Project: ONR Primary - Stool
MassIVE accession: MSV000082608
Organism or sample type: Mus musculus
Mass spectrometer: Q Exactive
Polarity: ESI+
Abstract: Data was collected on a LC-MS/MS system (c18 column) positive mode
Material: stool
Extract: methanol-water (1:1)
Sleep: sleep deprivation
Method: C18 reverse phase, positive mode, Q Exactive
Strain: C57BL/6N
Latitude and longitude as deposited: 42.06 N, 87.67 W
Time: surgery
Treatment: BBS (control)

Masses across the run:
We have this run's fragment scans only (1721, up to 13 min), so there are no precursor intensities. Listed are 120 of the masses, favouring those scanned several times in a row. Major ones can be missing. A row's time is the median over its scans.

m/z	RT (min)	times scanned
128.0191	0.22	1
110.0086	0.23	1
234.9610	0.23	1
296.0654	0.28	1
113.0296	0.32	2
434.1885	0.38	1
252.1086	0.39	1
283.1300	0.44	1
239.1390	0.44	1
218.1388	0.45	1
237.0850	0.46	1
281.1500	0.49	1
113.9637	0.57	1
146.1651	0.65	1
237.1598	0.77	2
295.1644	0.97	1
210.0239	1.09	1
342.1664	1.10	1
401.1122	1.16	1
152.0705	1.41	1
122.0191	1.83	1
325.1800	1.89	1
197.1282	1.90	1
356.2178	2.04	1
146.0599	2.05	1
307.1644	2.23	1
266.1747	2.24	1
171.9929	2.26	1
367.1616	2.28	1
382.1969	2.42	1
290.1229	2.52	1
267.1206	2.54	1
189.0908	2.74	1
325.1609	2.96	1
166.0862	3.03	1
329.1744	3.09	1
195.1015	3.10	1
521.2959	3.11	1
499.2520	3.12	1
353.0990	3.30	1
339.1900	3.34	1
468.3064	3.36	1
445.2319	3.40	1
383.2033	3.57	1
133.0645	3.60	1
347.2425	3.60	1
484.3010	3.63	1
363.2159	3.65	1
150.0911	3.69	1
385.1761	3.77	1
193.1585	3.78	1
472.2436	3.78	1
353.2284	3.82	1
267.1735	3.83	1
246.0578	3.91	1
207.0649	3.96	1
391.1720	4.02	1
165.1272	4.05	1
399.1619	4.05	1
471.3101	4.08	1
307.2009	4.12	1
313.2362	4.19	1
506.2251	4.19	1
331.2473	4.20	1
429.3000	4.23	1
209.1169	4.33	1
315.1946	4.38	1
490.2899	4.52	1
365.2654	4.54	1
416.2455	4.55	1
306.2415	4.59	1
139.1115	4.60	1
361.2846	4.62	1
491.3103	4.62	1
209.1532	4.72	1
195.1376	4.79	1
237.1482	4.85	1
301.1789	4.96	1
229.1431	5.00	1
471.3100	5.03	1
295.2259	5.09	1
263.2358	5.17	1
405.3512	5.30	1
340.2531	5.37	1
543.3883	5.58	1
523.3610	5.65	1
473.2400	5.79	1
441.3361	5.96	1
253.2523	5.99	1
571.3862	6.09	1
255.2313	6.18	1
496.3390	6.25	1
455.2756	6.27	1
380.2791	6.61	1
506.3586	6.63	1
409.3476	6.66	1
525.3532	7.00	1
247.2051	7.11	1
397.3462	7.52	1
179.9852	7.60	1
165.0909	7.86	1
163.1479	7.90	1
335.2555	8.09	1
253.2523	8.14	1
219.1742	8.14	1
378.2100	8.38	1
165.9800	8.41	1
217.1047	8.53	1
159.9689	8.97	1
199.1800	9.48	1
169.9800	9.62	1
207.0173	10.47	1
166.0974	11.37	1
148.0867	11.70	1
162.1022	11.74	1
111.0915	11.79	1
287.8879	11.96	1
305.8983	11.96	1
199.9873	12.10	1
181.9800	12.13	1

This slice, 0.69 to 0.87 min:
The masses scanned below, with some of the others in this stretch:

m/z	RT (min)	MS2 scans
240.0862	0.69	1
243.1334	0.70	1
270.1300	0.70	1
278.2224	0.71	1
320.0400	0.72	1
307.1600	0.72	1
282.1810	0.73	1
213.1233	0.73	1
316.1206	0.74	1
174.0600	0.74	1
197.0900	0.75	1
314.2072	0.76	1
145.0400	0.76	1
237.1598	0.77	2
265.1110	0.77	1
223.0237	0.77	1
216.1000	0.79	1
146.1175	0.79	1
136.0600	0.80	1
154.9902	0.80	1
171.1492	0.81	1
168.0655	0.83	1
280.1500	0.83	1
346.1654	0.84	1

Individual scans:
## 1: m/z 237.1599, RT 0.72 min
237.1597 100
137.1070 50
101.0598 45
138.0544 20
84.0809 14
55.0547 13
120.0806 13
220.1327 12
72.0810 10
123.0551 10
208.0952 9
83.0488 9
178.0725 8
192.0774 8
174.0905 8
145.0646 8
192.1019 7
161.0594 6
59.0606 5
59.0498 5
The ion is C13H21N2O2+. Estimated probability 0.99.
Annotated peaks:
  m/z 237.1597 C13H21N2O2+ precursor
  m/z 220.1327 C13H18NO2+
  m/z 192.1019 C11H14NO2+
  m/z 174.0905 C11H12NO+
  m/z 145.0646 C10H9O+
  m/z 138.0544 C7H8NO2+
  m/z 137.1070 C8H13N2+
  m/z 123.0551 C6H7N2O+
  m/z 120.0806 C8H10N+
  m/z 101.0598 C5H9O2+
  m/z 84.0809 C5H10N+
  m/z 83.0488 C5H7O+
  m/z 72.0810 C4H10N+
  m/z 59.0606 C2H7N2+
  m/z 59.0498 C3H7O+
  m/z 55.0547 C4H7+

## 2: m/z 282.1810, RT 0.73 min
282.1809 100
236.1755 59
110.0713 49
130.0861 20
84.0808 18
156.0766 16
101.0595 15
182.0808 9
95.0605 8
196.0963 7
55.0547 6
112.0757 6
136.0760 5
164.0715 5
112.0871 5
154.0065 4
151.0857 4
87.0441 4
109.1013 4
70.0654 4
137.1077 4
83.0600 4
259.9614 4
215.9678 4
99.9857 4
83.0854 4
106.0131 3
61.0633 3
Likely 3-(1H-imidazol-5-yl)-2-(octanoylamino)propanoic acid, CCCCCCCC(=O)NC(Cc1cnc[nH]1)C(=O)O or a close isomer (C14H23N3O3, [M+H]+). Estimated probability 0.77.
Ranked candidates for C14H23N3O3 [M+H]+:
  3-(1H-imidazol-5-yl)-2-(octanoylamino)propanoic acid, CCCCCCCC(=O)NC(Cc1cnc[nH]1)C(=O)O: 0.20
  not listed: 0.80
Annotated peaks:
  m/z 282.1809 C14H24N3O3+ precursor
  m/z 236.1755 C13H22N3O+
  m/z 196.0963 C10H14NO3+
  m/z 182.0808 C9H12NO3+
  m/z 156.0766 C6H10N3O2+
  m/z 151.0857 C8H11N2O+
  m/z 137.1077 C8H13N2+
  m/z 136.0760 C8H10NO+
  m/z 130.0861 C6H12NO2+
  m/z 112.0871 C5H10N3+
  m/z 110.0713 C5H8N3+
  m/z 109.1013 C8H13+
  m/z 101.0595 C5H9O2+
  m/z 95.0605 C5H7N2+
  m/z 87.0441 C4H7O2+
  m/z 84.0808 C5H10N+
  m/z 83.0854 C6H11+
  m/z 83.0600 C4H7N2+
  m/z 70.0654 C4H8N+
  m/z 55.0547 C4H7+

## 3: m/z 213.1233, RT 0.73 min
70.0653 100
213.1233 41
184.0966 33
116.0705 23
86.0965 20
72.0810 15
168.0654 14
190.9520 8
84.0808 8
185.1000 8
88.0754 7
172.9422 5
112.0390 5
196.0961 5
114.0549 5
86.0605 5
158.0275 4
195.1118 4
Tentatively Pro-Pro, O=C(O)C1CCCN1C(=O)C1CCCN1 or a related isomer (C10H16N2O3, [M+H]+). Estimated probability 0.52.
Annotated peaks:
  m/z 213.1233 C10H17N2O3+ precursor
  m/z 196.0961 C10H14NO3+
  m/z 195.1118 C10H15N2O2+
  m/z 184.0966 C9H14NO3+
  m/z 168.0654 C8H10NO3+
  m/z 116.0705 C5H10NO2+
  m/z 114.0549 C5H8NO2+
  m/z 112.0390 C5H6NO2+
  m/z 88.0754 C4H10NO+
  m/z 86.0965 C5H12N+
  m/z 86.0605 C4H8NO+
  m/z 84.0808 C5H10N+
  m/z 72.0810 C4H10N+
  m/z 70.0653 C4H8N+

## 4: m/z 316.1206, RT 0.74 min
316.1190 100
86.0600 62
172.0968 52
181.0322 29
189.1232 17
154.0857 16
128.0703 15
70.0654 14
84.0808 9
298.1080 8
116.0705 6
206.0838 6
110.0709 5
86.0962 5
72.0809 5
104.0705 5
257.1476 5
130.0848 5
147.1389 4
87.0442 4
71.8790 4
Ranked ion formulas (unconfirmed): C14H22NO5S+, score 0.55. If right, neutral C14H21NO5S, [M+H]+. Under C14H22NO5S+: fragments: 206.0838 C8H16NO3S+, 181.0322 C9H9O2S+, 172.0968 C8H14NO3+, 154.0857 C8H12NO2+, 128.0703 C6H10NO2+, 116.0705 C5H10NO2+, 104.0705 C4H10NO2+, 87.0442 C4H7O2+, 86.0962 C5H12N+, 86.0600 C4H8NO+, 84.0808 C5H10N+, 72.0809 C4H10N+, 70.0654 C4H8N+.

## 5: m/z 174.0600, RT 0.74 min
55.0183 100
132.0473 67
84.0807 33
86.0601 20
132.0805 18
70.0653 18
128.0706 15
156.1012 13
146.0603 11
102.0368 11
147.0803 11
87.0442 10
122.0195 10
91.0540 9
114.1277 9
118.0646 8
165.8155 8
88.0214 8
By mass alone: 128.0706 C6H10NO2+, 87.0442 C4H7O2+, 86.0601 C4H8NO+, 84.0807 C5H10N+, 70.0653 C4H8N+, 55.0183 C3H3O+. Possible markers: 84.0807 (lysine or pipecolate immonium), 70.0653 (proline immonium).

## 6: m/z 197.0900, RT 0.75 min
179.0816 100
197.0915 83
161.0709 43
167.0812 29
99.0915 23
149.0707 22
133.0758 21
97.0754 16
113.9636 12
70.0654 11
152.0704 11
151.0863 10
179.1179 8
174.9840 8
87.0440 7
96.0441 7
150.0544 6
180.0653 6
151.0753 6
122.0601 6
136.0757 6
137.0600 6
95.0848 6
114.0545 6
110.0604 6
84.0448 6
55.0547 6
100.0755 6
Ion C9H13N2O3+, likely [M+H]+ of C9H12N2O3; structure open. Estimated probability 0.85.
Annotated peaks:
  m/z 197.0915 C9H13N2O3+ precursor
  m/z 180.0653 C9H10NO3+
  m/z 179.0816 C9H11N2O2+
  m/z 167.0812 C8H11N2O2+
  m/z 161.0709 C9H9N2O+
  m/z 152.0704 C8H10NO2+
  m/z 151.0863 C8H11N2O+
  m/z 150.0544 C8H8NO2+
  m/z 149.0707 C8H9N2O+
  m/z 137.0600 C8H9O2+
  m/z 136.0757 C8H10NO+
  m/z 133.0758 C8H9N2+
  m/z 122.0601 C7H8NO+
  m/z 114.0545 C5H8NO2+
  m/z 110.0604 C6H8NO+
  m/z 100.0755 C5H10NO+
  m/z 99.0915 C5H11N2+
  m/z 97.0754 C5H9N2+
  m/z 96.0441 C5H6NO+
  m/z 95.0848 C7H11+
  m/z 87.0440 C4H7O2+
  m/z 84.0448 C4H6NO+
  m/z 70.0654 C4H8N+
  m/z 55.0547 C4H7+

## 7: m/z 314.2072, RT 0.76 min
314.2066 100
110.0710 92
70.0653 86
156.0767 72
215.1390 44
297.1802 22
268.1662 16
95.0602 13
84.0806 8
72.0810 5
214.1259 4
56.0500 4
Ion C15H28N3O4+, likely [M+H]+ of C15H27N3O4; structure open. A better scan would help confirm this. Estimated probability 0.75.
Annotated peaks:
  m/z 314.2066 C15H28N3O4+ precursor
  m/z 297.1802 C15H25N2O4+
  m/z 268.1662 C13H22N3O3+
  m/z 215.1390 C10H19N2O3+
  m/z 156.0767 C6H10N3O2+
  m/z 110.0710 C5H8N3+
  m/z 95.0602 C5H7N2+
  m/z 84.0806 C5H10N+
  m/z 72.0810 C4H10N+
  m/z 70.0653 C4H8N+
  m/z 56.0500 C3H6N+

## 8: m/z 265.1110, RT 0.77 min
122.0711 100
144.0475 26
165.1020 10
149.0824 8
The ion is C12H17N4OS+. Estimated probability 1.00.
Annotated peaks:
  m/z 165.1020 C9H13N2O+
  m/z 149.0824 C7H9N4+
  m/z 144.0475 C6H10NOS+
  m/z 122.0711 C6H8N3+

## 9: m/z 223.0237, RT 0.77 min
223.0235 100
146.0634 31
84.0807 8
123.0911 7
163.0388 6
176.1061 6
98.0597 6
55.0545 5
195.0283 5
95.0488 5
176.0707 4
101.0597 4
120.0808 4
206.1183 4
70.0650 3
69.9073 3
Losses from the precursor: CO to 195.0283.

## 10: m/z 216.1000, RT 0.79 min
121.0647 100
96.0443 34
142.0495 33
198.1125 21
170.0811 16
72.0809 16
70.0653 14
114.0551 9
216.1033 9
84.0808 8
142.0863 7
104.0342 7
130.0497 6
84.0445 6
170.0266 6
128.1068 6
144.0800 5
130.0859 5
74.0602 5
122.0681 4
Ion C13H14NO2+, likely [M+H]+ of C13H13NO2; structure open. Estimated probability 0.74.
Annotated peaks:
  m/z 216.1033 C13H14NO2+ precursor
  m/z 144.0800 C10H10N+
  m/z 121.0647 C8H9O+
  m/z 114.0551 C5H8NO2+
  m/z 96.0443 C5H6NO+
  m/z 84.0808 C5H10N+
  m/z 84.0445 C4H6NO+
  m/z 74.0602 C3H8NO+
  m/z 70.0653 C4H8N+

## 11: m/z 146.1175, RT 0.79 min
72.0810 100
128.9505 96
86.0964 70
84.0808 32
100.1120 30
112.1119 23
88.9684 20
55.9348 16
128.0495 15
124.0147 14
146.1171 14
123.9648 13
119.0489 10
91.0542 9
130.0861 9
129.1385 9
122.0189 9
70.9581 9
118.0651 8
The ion is C7H16NO2+. Estimated probability 1.00.
Annotated peaks:
  m/z 146.1171 C7H16NO2+ precursor
  m/z 130.0861 C6H12NO2+
  m/z 100.1120 C6H14N+
  m/z 86.0964 C5H12N+
  m/z 84.0808 C5H10N+
  m/z 72.0810 C4H10N+

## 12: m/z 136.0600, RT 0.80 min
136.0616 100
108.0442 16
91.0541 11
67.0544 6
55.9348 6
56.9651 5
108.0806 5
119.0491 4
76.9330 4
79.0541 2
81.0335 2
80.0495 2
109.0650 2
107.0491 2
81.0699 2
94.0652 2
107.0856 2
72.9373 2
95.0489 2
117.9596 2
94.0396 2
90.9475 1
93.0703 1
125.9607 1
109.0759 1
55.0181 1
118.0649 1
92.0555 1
The ion is C4H10NO4+. May be an in-source fragment.

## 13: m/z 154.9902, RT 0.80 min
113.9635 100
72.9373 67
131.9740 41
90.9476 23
Likely inorganic or metal-containing ion. Estimated probability 0.80.

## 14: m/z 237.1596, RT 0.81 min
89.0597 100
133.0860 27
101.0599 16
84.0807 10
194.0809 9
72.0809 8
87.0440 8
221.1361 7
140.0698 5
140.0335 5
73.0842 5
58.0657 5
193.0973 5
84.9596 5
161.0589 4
The ion is C13H21N2O2+. A better scan would help confirm this. Estimated probability 0.97.
Annotated peaks:
  m/z 193.0973 C10H13N2O2+
  m/z 140.0698 C7H10NO2+
  m/z 101.0599 C5H9O2+
  m/z 87.0440 C4H7O2+
  m/z 84.0807 C5H10N+
  m/z 72.0809 C4H10N+
  m/z 58.0657 C3H8N+

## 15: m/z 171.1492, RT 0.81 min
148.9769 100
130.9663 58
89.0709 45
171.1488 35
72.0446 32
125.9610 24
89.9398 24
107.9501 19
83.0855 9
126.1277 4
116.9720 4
Ion formula probably C9H19N2O+. Much of the strong signal is not assigned to this ion.

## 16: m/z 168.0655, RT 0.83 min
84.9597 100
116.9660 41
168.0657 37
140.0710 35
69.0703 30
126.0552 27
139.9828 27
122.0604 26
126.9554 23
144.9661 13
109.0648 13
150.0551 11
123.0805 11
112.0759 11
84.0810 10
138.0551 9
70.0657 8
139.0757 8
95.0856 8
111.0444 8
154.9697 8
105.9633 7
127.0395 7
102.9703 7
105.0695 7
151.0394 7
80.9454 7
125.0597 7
The ion is C8H10NO3+. A better scan would help confirm this.

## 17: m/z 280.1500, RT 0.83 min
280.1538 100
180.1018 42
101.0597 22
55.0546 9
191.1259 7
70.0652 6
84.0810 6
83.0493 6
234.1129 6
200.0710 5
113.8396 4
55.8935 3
By mass alone: 101.0597 C5H9O2+, 84.0810 C5H10N+, 83.0493 C5H7O+, 70.0652 C4H8N+, 55.0546 C4H7+. Possible markers: 70.0652 (proline immonium).

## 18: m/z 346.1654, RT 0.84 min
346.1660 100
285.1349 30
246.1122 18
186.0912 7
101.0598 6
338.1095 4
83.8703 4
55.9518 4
Tentatively COc1cccc(OC)c1OCCNCC1COc2ccccc2O1 (C19H23NO5, [M+H]+). A better scan would help confirm this. Estimated probability 0.51.
Ranked candidates for C19H23NO5 [M+H]+:
  COc1cccc(OC)c1OCCNCC1COc2ccccc2O1: 0.51
  not listed: 0.49
Annotated peaks:
  m/z 346.1660 C19H24NO5+ precursor
  m/z 285.1349 C17H19NO3+•
  m/z 246.1122 C14H16NO3+
  m/z 186.0912 C12H12NO+
  m/z 101.0598 C5H9O2+

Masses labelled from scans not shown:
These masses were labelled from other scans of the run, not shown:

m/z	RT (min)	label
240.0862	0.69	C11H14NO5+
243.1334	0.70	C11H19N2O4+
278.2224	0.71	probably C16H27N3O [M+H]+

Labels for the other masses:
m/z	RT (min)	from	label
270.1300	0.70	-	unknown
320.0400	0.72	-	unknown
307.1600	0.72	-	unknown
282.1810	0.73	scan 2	likely 3-(1H-imidazol-5-yl)-2-(octanoylamino)propanoic acid or an isomer, C14H23N3O3 [M+H]+
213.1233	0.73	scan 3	tentatively Pro-Pro or an isomer, C10H16N2O3 [M+H]+
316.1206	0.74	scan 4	unknown
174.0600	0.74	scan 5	unknown
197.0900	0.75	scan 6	probably C9H12N2O3 [M+H]+
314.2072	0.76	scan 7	probably C15H27N3O4 [M+H]+
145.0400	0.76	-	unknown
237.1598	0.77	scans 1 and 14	C13H21N2O2+
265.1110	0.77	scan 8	C12H17N4OS+
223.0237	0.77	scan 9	unknown
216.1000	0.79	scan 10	probably C13H13NO2 [M+H]+
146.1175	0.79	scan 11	C7H16NO2+
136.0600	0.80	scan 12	probably C4H10NO4+
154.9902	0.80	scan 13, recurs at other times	probably an inorganic or metal-containing ion (perhaps background, or a peak's tail)
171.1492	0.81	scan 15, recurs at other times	tentatively C9H19N2O+ (the spectrum may be mixed) (perhaps background, or a peak's tail)
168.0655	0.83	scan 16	probably C8H10NO3+
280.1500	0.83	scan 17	unknown
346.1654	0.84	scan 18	tentatively COc1cccc(OC)c1OCCNCC1COc2ccccc2O1, C19H23NO5 [M+H]+